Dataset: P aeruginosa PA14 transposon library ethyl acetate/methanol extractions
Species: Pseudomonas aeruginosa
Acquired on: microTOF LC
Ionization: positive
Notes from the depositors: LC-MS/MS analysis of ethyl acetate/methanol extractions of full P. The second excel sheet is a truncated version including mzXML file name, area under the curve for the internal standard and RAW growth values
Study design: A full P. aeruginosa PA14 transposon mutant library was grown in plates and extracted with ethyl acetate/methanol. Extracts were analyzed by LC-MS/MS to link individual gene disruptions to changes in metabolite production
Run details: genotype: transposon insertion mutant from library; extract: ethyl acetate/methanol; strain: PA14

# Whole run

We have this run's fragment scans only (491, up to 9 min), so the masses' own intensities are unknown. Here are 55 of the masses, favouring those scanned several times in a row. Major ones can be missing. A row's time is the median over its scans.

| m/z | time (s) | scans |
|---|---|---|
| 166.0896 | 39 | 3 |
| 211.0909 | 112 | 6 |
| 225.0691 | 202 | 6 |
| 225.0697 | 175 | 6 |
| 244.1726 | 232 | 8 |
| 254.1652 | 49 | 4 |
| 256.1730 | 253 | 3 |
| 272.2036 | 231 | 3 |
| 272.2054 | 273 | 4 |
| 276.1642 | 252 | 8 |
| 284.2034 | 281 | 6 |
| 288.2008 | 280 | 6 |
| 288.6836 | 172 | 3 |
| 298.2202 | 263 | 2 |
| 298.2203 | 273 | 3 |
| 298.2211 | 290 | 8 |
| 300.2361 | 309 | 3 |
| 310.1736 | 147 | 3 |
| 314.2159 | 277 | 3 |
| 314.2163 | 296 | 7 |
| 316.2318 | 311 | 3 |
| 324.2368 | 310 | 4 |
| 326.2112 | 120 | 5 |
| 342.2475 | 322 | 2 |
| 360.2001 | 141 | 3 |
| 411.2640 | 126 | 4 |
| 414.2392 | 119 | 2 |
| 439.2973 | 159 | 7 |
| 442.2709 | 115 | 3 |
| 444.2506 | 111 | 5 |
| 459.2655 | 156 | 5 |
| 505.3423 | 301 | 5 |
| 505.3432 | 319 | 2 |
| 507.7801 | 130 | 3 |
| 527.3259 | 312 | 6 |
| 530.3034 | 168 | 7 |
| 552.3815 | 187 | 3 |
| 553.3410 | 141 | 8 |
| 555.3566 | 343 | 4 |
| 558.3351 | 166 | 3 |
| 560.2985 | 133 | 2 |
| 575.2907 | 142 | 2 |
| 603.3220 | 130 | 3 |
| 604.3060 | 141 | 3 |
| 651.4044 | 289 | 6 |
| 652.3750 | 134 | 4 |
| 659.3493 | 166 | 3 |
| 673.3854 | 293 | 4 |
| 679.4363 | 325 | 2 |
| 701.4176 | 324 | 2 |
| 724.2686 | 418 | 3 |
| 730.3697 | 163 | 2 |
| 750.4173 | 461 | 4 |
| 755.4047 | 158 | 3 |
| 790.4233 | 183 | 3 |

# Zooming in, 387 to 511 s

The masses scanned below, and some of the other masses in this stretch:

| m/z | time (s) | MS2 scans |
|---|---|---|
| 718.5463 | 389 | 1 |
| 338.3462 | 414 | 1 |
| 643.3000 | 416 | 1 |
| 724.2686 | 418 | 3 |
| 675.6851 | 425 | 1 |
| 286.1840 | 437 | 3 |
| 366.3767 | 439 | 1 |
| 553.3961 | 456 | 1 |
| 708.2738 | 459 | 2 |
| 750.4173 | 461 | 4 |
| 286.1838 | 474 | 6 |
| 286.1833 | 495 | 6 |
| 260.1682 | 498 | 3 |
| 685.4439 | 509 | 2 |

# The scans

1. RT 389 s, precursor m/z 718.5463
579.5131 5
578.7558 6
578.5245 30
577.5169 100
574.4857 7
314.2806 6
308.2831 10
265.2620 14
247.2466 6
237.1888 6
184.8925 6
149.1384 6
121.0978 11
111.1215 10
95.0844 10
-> Tentative composition C39H77NO8P+. Estimated probability 0.84. Likely class: Glycerophospholipids. This scan alone may not settle the call.

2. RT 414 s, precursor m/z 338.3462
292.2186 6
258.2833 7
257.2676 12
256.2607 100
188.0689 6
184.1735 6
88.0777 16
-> Likely N-cyclohexylhexadecanamide, CCCCCCCCCCCCCCCC(=O)NC1CCCCC1 or a close isomer (C22H43NO, [M+H]+). Estimated probability 0.73. Likely class: Fatty Acyls.

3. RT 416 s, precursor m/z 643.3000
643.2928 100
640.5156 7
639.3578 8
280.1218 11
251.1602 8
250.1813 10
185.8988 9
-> Ion C33H50NaO7P2+, likely [M+Na]+ of C33H50O7P2; structure open. Another ion of the same compound would help confirm this. Estimated probability 0.82.

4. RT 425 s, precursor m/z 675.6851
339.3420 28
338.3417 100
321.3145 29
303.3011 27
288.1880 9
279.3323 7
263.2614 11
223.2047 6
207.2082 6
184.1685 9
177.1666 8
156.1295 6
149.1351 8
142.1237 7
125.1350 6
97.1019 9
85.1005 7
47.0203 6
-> Tentative composition C44H87N2O2+. This scan alone may not settle the call. Estimated probability 0.73.

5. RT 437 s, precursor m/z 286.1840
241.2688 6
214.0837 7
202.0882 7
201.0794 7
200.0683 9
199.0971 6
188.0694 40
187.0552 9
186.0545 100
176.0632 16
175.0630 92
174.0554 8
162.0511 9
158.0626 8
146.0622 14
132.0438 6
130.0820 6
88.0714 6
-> Probably not a sample metabolite as such: calcium adduct ion, CaC15H29NNa+. Estimated probability 0.79.

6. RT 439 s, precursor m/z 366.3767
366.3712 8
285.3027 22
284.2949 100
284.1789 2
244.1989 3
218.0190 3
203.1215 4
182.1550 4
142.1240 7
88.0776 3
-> Tentative composition C24H48NO+. Estimated probability 0.54.

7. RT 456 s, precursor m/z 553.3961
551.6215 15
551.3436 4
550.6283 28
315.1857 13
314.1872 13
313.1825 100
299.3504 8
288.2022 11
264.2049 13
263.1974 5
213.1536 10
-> Tentative composition C30H58NaO5S+. This scan alone may not settle the call. Estimated probability 0.66.
Candidates for C30H58O5S [M+Na]+, with the chance of each:
  Didodecyl 3,3'-sulphinylbispropionate, CCCCCCCCCCCCOC(=O)CC[S+]([O-])CCC(=O)OCCCCCCCCCCCC (0.24)
  other (0.76)

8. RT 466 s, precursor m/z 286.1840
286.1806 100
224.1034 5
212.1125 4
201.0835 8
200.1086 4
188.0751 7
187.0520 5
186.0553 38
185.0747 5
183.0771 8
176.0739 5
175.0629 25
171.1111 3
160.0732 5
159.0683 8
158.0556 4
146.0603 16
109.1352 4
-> Ion C18H24NO2+, likely [M+H]+ of C18H23NO2; structure open. Estimated probability 0.92. Likely class: Quinolines and derivatives. This scan alone may not settle the call.
Candidates for C18H23NO2 [M+H]+, with the chance of each:
  1-hydroxy-2-(non-1-en-1-yl)quinolin-4-one, CCCCCCCC=Cc1cc(=O)c2ccccc2n1O (0.22)
  CCCCCCCC=Cc1[nH]c2ccccc2c(=O)c1O (in silico) (0.08)
  other (0.70)

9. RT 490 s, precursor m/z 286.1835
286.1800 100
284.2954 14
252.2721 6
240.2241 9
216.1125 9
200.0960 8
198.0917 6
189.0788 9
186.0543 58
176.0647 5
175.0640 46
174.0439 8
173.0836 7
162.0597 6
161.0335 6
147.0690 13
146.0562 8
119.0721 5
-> Tentative composition C18H24NO2+. This scan alone may not settle the call. Estimated probability 0.65.

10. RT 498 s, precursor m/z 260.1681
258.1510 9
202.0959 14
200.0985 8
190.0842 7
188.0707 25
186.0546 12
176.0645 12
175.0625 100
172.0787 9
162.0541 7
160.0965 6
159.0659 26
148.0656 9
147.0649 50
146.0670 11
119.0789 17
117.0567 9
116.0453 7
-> Ion C16H22NO2+, likely [M+H]+ of C16H21NO2; structure open. Estimated probability 0.74.
Candidates for C16H21NO2 [M+H]+, with the chance of each:
  2-heptyl-3-hydroxy-4(1H)-Quinolone, CCCCCCCc1nc2ccccc2c(O)c1O (0.37)
  other (0.63)

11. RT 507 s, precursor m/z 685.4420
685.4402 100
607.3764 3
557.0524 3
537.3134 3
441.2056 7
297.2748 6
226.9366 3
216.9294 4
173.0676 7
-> Composition C42H63NaO4P+; not identified further. Another ion of the same compound would help confirm this.

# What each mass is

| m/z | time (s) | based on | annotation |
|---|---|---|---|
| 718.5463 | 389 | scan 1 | tentatively C39H77NO8P+ |
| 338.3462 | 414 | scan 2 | likely N-cyclohexylhexadecanamide or an isomer, C22H43NO [M+H]+, usually a lab contaminant |
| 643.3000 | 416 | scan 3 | probably C33H50O7P2 [M+Na]+ |
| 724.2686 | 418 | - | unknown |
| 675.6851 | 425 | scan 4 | tentatively C44H87N2O2+ |
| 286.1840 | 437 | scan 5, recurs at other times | probably a calcium adduct ion (perhaps background, or a peak's tail) |
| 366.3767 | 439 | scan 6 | tentatively C24H48NO+ |
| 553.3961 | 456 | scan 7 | tentatively C30H58NaO5S+ |
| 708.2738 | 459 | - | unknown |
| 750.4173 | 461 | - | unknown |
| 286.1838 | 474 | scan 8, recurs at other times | probably C18H23NO2 [M+H]+ (perhaps background, or a peak's tail) |
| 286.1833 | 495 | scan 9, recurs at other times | tentatively C18H24NO2+ (perhaps background, or a peak's tail) |
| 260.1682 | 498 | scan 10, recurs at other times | probably C16H21NO2 [M+H]+ (perhaps background, or a peak's tail) |
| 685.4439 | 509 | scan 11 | probably C42H63NaO4P+ |